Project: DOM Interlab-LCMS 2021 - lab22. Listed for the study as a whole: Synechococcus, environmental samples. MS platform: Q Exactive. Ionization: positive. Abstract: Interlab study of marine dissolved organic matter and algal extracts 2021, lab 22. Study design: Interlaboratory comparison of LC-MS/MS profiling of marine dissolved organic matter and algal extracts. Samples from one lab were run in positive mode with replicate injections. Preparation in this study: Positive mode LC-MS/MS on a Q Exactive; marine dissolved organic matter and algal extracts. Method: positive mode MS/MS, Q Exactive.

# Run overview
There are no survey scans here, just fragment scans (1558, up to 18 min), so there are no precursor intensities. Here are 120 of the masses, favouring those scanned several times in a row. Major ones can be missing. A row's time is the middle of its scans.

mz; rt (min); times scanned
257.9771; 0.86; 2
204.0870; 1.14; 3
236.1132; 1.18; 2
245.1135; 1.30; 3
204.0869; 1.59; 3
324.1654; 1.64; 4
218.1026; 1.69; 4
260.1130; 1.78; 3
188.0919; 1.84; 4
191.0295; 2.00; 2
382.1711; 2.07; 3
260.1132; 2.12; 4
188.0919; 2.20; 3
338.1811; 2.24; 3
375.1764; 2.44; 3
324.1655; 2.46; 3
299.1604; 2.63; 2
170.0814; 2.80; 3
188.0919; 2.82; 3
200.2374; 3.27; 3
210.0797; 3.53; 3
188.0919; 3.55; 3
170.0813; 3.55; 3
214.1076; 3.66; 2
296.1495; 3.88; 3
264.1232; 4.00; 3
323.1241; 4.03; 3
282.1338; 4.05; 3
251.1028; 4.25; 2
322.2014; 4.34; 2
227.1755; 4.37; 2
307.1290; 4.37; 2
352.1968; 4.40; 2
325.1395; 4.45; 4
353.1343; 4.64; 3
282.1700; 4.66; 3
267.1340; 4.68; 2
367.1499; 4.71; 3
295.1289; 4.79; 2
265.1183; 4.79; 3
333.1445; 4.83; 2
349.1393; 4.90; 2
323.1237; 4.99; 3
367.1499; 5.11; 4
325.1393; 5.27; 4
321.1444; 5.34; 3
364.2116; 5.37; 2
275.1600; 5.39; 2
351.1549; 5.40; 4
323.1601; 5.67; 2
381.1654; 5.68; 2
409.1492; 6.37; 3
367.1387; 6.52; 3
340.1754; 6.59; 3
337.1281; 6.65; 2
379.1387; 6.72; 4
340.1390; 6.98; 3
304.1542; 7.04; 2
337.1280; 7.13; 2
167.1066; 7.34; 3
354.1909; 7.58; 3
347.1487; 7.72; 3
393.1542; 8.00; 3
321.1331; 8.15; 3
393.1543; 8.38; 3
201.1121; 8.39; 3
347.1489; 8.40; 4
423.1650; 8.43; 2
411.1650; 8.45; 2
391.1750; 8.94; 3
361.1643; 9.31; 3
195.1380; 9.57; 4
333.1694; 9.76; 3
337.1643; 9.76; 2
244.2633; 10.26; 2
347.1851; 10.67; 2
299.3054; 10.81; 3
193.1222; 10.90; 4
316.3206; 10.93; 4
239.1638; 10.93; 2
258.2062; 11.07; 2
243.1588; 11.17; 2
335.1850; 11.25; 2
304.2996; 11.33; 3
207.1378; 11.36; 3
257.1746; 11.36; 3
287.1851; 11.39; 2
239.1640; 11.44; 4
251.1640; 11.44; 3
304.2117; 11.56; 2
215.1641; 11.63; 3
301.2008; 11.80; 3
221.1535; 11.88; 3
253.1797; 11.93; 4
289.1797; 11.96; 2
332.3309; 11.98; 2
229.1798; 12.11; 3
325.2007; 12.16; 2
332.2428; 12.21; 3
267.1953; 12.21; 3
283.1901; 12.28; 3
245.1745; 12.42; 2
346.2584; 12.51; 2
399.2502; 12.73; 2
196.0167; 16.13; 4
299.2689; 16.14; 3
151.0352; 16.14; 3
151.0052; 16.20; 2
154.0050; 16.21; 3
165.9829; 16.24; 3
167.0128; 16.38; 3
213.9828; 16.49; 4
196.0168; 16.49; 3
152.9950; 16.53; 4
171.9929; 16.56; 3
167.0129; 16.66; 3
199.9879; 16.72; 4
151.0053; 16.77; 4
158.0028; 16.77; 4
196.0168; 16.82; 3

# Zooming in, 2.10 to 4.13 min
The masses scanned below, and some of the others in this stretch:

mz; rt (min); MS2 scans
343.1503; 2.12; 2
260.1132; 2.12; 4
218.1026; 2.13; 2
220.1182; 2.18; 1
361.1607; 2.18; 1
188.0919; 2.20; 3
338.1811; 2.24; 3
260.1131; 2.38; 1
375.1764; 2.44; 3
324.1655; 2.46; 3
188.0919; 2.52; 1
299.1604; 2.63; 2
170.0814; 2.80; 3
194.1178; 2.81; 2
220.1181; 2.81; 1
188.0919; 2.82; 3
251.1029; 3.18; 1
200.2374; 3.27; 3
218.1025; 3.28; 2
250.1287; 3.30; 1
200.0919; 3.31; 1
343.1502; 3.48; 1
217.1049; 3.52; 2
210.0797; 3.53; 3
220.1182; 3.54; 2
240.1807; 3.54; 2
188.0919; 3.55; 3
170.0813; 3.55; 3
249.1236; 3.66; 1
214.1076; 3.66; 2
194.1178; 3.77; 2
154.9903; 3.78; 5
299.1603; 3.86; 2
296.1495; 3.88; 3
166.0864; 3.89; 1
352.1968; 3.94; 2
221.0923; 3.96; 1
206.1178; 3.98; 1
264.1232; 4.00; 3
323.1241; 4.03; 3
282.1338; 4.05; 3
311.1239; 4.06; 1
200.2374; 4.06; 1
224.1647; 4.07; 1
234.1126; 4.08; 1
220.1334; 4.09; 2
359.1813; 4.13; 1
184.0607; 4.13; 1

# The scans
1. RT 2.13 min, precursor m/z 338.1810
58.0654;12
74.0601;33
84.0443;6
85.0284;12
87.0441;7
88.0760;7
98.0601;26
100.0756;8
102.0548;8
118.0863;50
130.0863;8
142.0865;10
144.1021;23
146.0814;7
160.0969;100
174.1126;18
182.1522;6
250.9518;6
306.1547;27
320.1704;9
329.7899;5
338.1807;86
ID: Ion formula C14H28NO8+; adduct and structure open.
Annotated peaks:
58.0654 C3H8N+
74.0601 C3H8NO+
84.0443 C4H6NO+
85.0284 C4H5O2+
87.0441 C4H7O2+
88.0760 C4H10NO+
98.0601 C5H8NO+
100.0756 C5H10NO+
102.0548 C4H8NO2+
118.0863 C5H12NO2+
130.0863 C6H12NO2+
142.0865 C7H12NO2+
144.1021 C7H14NO2+
146.0814 C6H12NO3+
160.0969 C7H14NO3+
174.1126 C8H16NO3+
306.1547 C13H24NO7+ (loss of CH4O)
320.1704 C14H26NO7+ (loss of H2O)
338.1807 C14H28NO8+ precursor

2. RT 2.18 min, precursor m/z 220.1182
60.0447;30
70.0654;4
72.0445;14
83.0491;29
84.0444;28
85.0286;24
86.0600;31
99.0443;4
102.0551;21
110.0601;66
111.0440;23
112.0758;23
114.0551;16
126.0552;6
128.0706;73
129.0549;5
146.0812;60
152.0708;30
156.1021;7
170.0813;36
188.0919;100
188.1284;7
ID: Ion C9H18NO5+, likely [M+H]+ of C9H17NO5; structure open.
Annotated peaks:
60.0447 C2H6NO+
70.0654 C4H8N+
72.0445 C3H6NO+
83.0491 C5H7O+
84.0444 C4H6NO+
85.0286 C4H5O2+
86.0600 C4H8NO+
99.0443 C5H7O2+
102.0551 C4H8NO2+
110.0601 C6H8NO+
111.0440 C6H7O2+
112.0758 C6H10NO+
114.0551 C5H8NO2+
126.0552 C6H8NO2+
128.0706 C6H10NO2+ (loss of C3H8O3)
129.0549 C6H9O3+ (loss of C3H9NO2)
146.0812 C6H12NO3+ (loss of C3H6O2)
152.0708 C8H10NO2+
156.1021 C8H14NO2+ (loss of CH2O2 + H2O)
170.0813 C8H12NO3+
188.0919 C8H14NO4+ (loss of CH4O)

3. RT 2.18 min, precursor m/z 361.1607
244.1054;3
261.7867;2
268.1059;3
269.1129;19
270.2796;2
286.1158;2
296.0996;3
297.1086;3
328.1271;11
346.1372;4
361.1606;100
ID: Ion C15H25N2O8+, likely [M+H]+ of C15H24N2O8; structure open.
Annotated peaks:
244.1054 C10H16N2O5+•
268.1059 C12H16N2O5+•
269.1129 C12H17N2O5+ (loss of C3H8O3)
286.1158 C12H18N2O6+•
296.0996 C13H16N2O6+•
297.1086 C13H17N2O6+
328.1271 C14H20N2O7+•
346.1372 C14H22N2O8+•
361.1606 C15H25N2O8+ precursor

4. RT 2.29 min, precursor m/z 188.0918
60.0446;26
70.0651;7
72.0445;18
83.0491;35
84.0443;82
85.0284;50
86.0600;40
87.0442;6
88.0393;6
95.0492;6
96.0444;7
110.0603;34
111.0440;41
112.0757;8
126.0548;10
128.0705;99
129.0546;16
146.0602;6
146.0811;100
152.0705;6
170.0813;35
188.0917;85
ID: Ion formula C8H14NO4+; adduct and structure open.
Annotated peaks:
60.0446 C2H6NO+
70.0651 C4H8N+
72.0445 C3H6NO+
83.0491 C5H7O+
84.0443 C4H6NO+
85.0284 C4H5O2+
86.0600 C4H8NO+
87.0442 C4H7O2+
88.0393 C3H6NO2+
95.0492 C6H7O+ (loss of C2H7NO3)
96.0444 C5H6NO+ (loss of C3H8O3)
110.0603 C6H8NO+ (loss of C2H6O3)
111.0440 C6H7O2+ (loss of C2H7NO2)
112.0757 C6H10NO+ (loss of C2H4O3)
126.0548 C6H8NO2+ (loss of C2H6O2)
128.0705 C6H10NO2+ (loss of C2H4O2)
129.0546 C6H9O3+ (loss of C2H5NO)
146.0811 C6H12NO3+ (loss of C2H2O)
152.0705 C8H10NO2+ (loss of 2 H2O)
170.0813 C8H12NO3+ (loss of H2O)
188.0917 C8H14NO4+ precursor

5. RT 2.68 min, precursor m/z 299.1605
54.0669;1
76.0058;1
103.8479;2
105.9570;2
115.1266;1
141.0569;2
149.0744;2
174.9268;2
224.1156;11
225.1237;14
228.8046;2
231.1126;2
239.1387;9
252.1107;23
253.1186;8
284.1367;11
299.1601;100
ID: Ion C14H23N2O5+, likely [M+H]+ of C14H22N2O5; structure open.
Annotated peaks:
224.1156 C11H16N2O3+•
225.1237 C11H17N2O3+ (loss of C3H6O2)
231.1126 C13H15N2O2+
239.1387 C12H19N2O3+ (loss of C2H4O2)
252.1107 C12H16N2O4+•
253.1186 C12H17N2O4+ (loss of C2H6O)
284.1367 C13H20N2O5+•
299.1601 C14H23N2O5+ precursor

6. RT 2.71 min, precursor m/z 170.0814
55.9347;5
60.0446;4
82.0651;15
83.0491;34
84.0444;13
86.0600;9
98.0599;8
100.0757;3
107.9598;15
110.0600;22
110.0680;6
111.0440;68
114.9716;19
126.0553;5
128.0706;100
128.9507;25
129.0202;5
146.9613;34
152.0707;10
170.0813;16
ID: Ion formula C8H12NO3+; adduct and structure open.
Annotated peaks:
60.0446 C2H6NO+
82.0651 C5H8N+ (loss of C3H4O3)
83.0491 C5H7O+ (loss of C3H5NO2)
84.0444 C4H6NO+ (loss of C4H6O2)
86.0600 C4H8NO+ (loss of C4H4O2)
98.0599 C5H8NO+ (loss of C3H4O2)
110.0600 C6H8NO+ (loss of C2H4O2)
111.0440 C6H7O2+ (loss of C2H5NO)
126.0553 C6H8NO2+ (loss of C2H4O)
128.0706 C6H10NO2+ (loss of C2H2O)
152.0707 C8H10NO2+ (loss of H2O)
170.0813 C8H12NO3+ precursor

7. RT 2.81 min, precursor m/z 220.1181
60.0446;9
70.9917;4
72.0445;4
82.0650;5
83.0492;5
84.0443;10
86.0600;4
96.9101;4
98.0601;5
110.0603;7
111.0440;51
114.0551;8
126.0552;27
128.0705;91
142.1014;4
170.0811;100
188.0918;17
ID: Ion formula C9H18NO5+; adduct and structure open.
Annotated peaks:
60.0446 C2H6NO+
72.0445 C3H6NO+
82.0650 C5H8N+
83.0492 C5H7O+
84.0443 C4H6NO+
86.0600 C4H8NO+
98.0601 C5H8NO+
110.0603 C6H8NO+
111.0440 C6H7O2+
114.0551 C5H8NO2+
126.0552 C6H8NO2+
128.0705 C6H10NO2+ (loss of C3H8O3)
170.0811 C8H12NO3+
188.0918 C8H14NO4+ (loss of CH4O)

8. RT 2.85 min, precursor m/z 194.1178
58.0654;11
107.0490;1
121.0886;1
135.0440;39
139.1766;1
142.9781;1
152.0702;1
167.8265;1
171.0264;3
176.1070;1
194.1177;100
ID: Ion C11H16NO2+, likely [M]+ of C11H16NO2; structure open.
Ranked candidates for C11H16NO2 [M]+:
(4-carboxyphenyl)methyl-trimethylazanium, C[N+](C)(C)Cc1ccc(C(=O)O)cc1: 54%
(3-carboxyphenyl)methyl-trimethylazanium, C[N+](C)(C)Cc1cccc(C(=O)O)c1: 6%
other: 40%
Annotated peaks:
58.0654 C3H8N+
135.0440 C8H7O2+ (loss of C3H9N)
194.1177 C11H16NO2+ precursor

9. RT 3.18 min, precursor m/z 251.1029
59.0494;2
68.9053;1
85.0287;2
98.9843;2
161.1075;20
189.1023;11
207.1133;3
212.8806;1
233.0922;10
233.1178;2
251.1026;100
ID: Ion C12H15N2O4+, likely [M+H]+ of C12H14N2O4; structure open.
Ranked candidates for C12H14N2O4 [M+H]+:
CN1c2nc(C(=O)O)c(C(=O)O)cc2CC1(C)C: 13%
other: 87%
Annotated peaks:
59.0494 C3H7O+
85.0287 C4H5O2+
161.1075 C10H13N2+ (loss of C2H2O4)
189.1023 C11H13N2O+ (loss of CH2O3)
207.1133 C11H15N2O2+ (loss of CO2)
233.0922 C12H13N2O3+ (loss of H2O)
251.1026 C12H15N2O4+ precursor

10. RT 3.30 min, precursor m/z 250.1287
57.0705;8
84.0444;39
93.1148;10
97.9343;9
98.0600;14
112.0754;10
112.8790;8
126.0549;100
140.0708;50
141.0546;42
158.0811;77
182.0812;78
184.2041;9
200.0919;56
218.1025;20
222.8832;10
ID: Ion C10H20NO6+, likely [M+H]+ of C10H19NO6; structure open. Class: Organooxygen compounds.
Annotated peaks:
57.0705 C4H9+
84.0444 C4H6NO+
98.0600 C5H8NO+
112.0754 C6H10NO+
126.0549 C6H8NO2+
140.0708 C7H10NO2+
141.0546 C7H9O3+
158.0811 C7H12NO3+ (loss of C3H8O3)
182.0812 C9H12NO3+
200.0919 C9H14NO4+
218.1025 C9H16NO5+ (loss of CH4O)

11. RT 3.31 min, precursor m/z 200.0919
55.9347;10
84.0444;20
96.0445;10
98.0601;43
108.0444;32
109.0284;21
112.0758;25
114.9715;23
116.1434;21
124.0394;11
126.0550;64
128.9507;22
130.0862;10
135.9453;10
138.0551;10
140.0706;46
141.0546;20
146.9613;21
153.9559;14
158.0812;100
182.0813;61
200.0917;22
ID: Ion formula C9H14NO4+; adduct and structure open.
Annotated peaks:
84.0444 C4H6NO+
96.0445 C5H6NO+
98.0601 C5H8NO+
108.0444 C6H6NO+ (loss of C3H8O3)
109.0284 C6H5O2+ (loss of C3H9NO2)
112.0758 C6H10NO+ (loss of C3H4O3)
124.0394 C6H6NO2+ (loss of C3H8O2)
126.0550 C6H8NO2+ (loss of C3H6O2)
130.0862 C6H12NO2+ (loss of C3H2O2)
138.0551 C7H8NO2+ (loss of C2H6O2)
140.0706 C7H10NO2+ (loss of C2H4O2)
141.0546 C7H9O3+ (loss of C2H5NO)
158.0812 C7H12NO3+ (loss of C2H2O)
182.0813 C9H12NO3+ (loss of H2O)
200.0917 C9H14NO4+ precursor

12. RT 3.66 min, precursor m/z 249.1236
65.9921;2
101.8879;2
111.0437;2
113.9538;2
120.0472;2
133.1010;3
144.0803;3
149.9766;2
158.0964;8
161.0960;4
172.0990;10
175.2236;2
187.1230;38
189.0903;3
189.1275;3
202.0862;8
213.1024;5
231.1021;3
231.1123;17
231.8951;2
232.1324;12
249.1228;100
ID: Ion C13H17N2O3+, likely [M+H]+ of C13H16N2O3; structure open.
Annotated peaks:
111.0437 C6H7O2+
133.1010 C10H13+
144.0803 C10H10N+
158.0964 C11H12N+ (loss of C2H5NO3)
161.0960 C11H13O+ (loss of C2H4N2O2)
172.0990 C11H12N2+•
187.1230 C12H15N2+ (loss of CH2O3)
189.0903 C12H13O2+ (loss of CH4N2O)
202.0862 C12H12NO2+ (loss of CH5NO)
213.1024 C13H13N2O+ (loss of 2 H2O)
231.1123 C13H15N2O2+ (loss of H2O)
249.1228 C13H17N2O3+ precursor

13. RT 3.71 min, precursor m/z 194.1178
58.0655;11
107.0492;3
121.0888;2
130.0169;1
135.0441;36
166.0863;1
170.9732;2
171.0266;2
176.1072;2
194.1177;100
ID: Ion C11H16NO2+, likely [M]+ of C11H16NO2; structure open.
Ranked candidates for C11H16NO2 [M]+:
(4-carboxyphenyl)methyl-trimethylazanium, C[N+](C)(C)Cc1ccc(C(=O)O)cc1: 53%
(3-carboxyphenyl)methyl-trimethylazanium, C[N+](C)(C)Cc1cccc(C(=O)O)c1: 6%
other: 41%
Annotated peaks:
58.0655 C3H8N+
107.0492 C7H7O+ (loss of C4H9NO)
135.0441 C8H7O2+ (loss of C3H9N)
176.1072 C11H14NO+ (loss of H2O)
194.1177 C11H16NO2+ precursor

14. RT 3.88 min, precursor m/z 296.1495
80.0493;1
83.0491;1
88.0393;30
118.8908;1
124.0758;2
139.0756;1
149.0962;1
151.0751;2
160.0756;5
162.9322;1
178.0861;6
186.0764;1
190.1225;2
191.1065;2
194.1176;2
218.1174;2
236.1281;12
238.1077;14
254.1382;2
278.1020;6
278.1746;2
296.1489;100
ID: Ion C15H22NO5+, likely [M+H]+ of C15H21NO5; structure open.
Annotated peaks:
80.0493 C5H6N+
83.0491 C5H7O+
88.0393 C3H6NO2+
124.0758 C7H10NO+
139.0756 C8H11O2+
149.0962 C10H13O+
151.0751 C9H11O2+
160.0756 C10H10NO+
178.0861 C10H12NO2+
186.0764 C8H12NO4+
190.1225 C12H16NO+
191.1065 C12H15O2+
194.1176 C11H16NO2+
218.1174 C13H16NO2+ (loss of C2H6O3)
236.1281 C13H18NO3+ (loss of C2H4O2)
238.1077 C12H16NO4+ (loss of C3H6O)
254.1382 C13H20NO4+ (loss of C2H2O)
296.1489 C15H22NO5+ precursor

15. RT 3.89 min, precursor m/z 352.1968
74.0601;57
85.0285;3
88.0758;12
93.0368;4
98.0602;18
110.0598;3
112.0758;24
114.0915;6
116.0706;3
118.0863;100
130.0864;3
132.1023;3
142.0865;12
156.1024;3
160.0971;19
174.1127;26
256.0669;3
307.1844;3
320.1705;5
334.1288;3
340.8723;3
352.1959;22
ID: Ion C15H30NO8+, likely [M+H]+ of C15H29NO8; structure open.
Annotated peaks:
74.0601 C3H8NO+
88.0758 C4H10NO+
98.0602 C5H8NO+
112.0758 C6H10NO+
114.0915 C6H12NO+
118.0863 C5H12NO2+
142.0865 C7H12NO2+
160.0971 C7H14NO3+
174.1127 C8H16NO3+
320.1705 C14H26NO7+ (loss of CH4O)
352.1959 C15H30NO8+ precursor

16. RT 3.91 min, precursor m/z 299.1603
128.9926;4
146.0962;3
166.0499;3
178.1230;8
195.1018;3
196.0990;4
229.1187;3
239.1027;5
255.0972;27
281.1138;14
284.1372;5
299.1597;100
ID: Ion C14H23N2O5+, likely [M+H]+ of C14H22N2O5; structure open. A better scan would help confirm this.
Annotated peaks:
128.9926 C3HN2O4+
146.0962 C10H12N+
166.0499 C8H8NO3+
178.1230 C11H16NO+
195.1018 C11H15O3+
196.0990 C13H12N2+•
229.1187 C10H17N2O4+ (loss of C4H6O)
239.1027 C11H15N2O4+ (loss of C3H8O)
255.0972 C11H15N2O5+ (loss of C3H8)
284.1372 C13H20N2O5+•
299.1597 C14H23N2O5+ precursor

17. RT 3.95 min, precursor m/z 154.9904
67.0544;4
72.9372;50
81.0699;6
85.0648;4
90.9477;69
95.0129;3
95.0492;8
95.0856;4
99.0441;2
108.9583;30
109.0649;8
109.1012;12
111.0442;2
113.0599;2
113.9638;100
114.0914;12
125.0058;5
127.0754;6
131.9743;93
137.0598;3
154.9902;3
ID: Likely inorganic or metal-containing ion.

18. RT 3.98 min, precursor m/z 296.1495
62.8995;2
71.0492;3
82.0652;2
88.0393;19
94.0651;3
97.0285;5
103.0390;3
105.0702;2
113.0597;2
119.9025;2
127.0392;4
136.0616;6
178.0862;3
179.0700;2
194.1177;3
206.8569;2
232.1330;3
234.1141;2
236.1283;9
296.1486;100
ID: Tentative composition C15H22NO5+. A better scan would help confirm this.
Annotated peaks:
71.0492 C4H7O+
82.0652 C5H8N+
88.0393 C3H6NO2+
94.0651 C6H8N+
97.0285 C5H5O2+
103.0390 C4H7O3+
105.0702 C8H9+
113.0597 C6H9O2+
127.0392 C6H7O3+
178.0862 C10H12NO2+
179.0700 C10H11O3+
194.1177 C11H16NO2+
232.1330 C14H18NO2+ (loss of CH2O2 + H2O)
236.1283 C13H18NO3+ (loss of C2H4O2)
296.1486 C15H22NO5+ precursor

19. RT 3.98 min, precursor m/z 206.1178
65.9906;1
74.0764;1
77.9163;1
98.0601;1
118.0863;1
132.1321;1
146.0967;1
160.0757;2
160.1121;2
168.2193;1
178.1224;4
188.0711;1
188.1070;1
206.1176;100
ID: Ion formula C12H16NO2+; adduct and structure open.
Annotated peaks:
98.0601 C5H8NO+
118.0863 C5H12NO2+ (loss of C7H4)
146.0967 C10H12N+ (loss of C2H4O2)
160.0757 C10H10NO+ (loss of C2H6O)
160.1121 C11H14N+ (loss of CH2O2)
178.1224 C11H16NO+ (loss of CO)
188.1070 C12H14NO+ (loss of H2O)
206.1176 C12H16NO2+ precursor

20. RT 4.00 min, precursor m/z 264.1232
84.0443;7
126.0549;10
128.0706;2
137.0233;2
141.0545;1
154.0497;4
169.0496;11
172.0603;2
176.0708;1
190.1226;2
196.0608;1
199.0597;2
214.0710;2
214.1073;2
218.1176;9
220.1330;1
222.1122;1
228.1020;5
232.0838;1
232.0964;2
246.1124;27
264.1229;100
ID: Ion formula C14H18NO4+; adduct and structure open.
Annotated peaks:
84.0443 C4H6NO+
126.0549 C6H8NO2+
128.0706 C6H10NO2+
137.0233 C7H5O3+
141.0545 C7H9O3+
154.0497 C7H8NO3+
169.0496 C8H9O4+ (loss of C6H9N)
172.0603 C7H10NO4+ (loss of C7H8)
176.0708 C10H10NO2+ (loss of C4H8O2)
190.1226 C12H16NO+ (loss of C2H2O3)
196.0608 C9H10NO4+ (loss of C5H8)
214.1073 C10H16NO4+ (loss of C4H2)
218.1176 C13H16NO2+ (loss of CH2O2)
220.1330 C13H18NO2+ (loss of CO2)
222.1122 C12H16NO3+ (loss of C2H2O)
228.1020 C14H14NO2+ (loss of 2 H2O)
232.0964 C13H14NO3+ (loss of CH4O)
246.1124 C14H16NO3+ (loss of H2O)
264.1229 C14H18NO4+ precursor

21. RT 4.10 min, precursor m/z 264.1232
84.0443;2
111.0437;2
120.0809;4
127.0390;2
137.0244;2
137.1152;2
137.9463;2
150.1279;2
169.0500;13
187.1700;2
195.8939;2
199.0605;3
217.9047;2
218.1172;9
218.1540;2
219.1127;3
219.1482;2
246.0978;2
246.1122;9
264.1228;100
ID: Ion C14H18NO4+, likely [M+H]+ of C14H17NO4; structure open.
Annotated peaks:
84.0443 C4H6NO+
111.0437 C6H7O2+
120.0809 C8H10N+
127.0390 C6H7O3+
150.1279 C10H16N+
169.0500 C8H9O4+ (loss of C6H9N)
218.1172 C13H16NO2+ (loss of CH2O2)
246.1122 C14H16NO3+ (loss of H2O)
264.1228 C14H18NO4+ precursor

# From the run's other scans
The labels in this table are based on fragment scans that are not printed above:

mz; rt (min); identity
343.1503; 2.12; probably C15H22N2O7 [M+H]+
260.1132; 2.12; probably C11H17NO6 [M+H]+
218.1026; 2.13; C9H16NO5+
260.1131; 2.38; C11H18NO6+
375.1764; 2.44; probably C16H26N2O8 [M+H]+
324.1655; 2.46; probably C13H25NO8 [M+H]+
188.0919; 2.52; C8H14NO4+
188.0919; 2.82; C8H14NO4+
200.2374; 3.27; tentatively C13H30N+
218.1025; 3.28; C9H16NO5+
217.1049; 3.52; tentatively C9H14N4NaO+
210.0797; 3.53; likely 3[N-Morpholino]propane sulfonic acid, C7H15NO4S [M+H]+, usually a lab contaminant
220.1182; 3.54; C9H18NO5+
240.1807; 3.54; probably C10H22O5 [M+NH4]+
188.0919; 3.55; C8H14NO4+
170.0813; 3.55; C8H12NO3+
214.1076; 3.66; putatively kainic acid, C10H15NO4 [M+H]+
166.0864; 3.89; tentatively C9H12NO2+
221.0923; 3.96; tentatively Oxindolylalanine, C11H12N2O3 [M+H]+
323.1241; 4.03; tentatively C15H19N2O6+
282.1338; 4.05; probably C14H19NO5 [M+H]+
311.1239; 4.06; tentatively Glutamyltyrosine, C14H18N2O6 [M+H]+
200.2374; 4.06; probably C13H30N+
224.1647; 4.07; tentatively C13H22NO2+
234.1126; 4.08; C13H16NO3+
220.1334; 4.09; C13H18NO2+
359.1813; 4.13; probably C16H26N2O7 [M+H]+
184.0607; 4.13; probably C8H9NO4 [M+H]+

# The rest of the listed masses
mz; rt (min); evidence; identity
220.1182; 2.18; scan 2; probably C9H17NO5 [M+H]+
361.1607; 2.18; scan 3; probably C15H24N2O8 [M+H]+
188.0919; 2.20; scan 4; C8H14NO4+
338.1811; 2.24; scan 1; C14H28NO8+
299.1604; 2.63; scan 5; probably C14H22N2O5 [M+H]+
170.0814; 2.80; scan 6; C8H12NO3+
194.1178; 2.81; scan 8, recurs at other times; probably C11H16NO2 [M]+ (perhaps background, or a peak's tail)
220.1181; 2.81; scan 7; C9H18NO5+
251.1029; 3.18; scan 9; probably C12H14N2O4 [M+H]+
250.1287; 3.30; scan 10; probably C10H19NO6 [M+H]+
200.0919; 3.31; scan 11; C9H14NO4+
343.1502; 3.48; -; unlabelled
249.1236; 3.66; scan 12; probably C13H16N2O3 [M+H]+
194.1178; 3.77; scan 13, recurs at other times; probably C11H16NO2 [M]+ (perhaps background, or a peak's tail)
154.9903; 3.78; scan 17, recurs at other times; probably an inorganic or metal-containing ion (perhaps background, or a peak's tail)
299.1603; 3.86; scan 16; probably C14H22N2O5 [M+H]+
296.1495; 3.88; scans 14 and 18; probably C15H21NO5 [M+H]+
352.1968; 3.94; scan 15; probably C15H29NO8 [M+H]+
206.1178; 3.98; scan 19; C12H16NO2+
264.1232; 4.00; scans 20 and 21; probably C14H17NO4 [M+H]+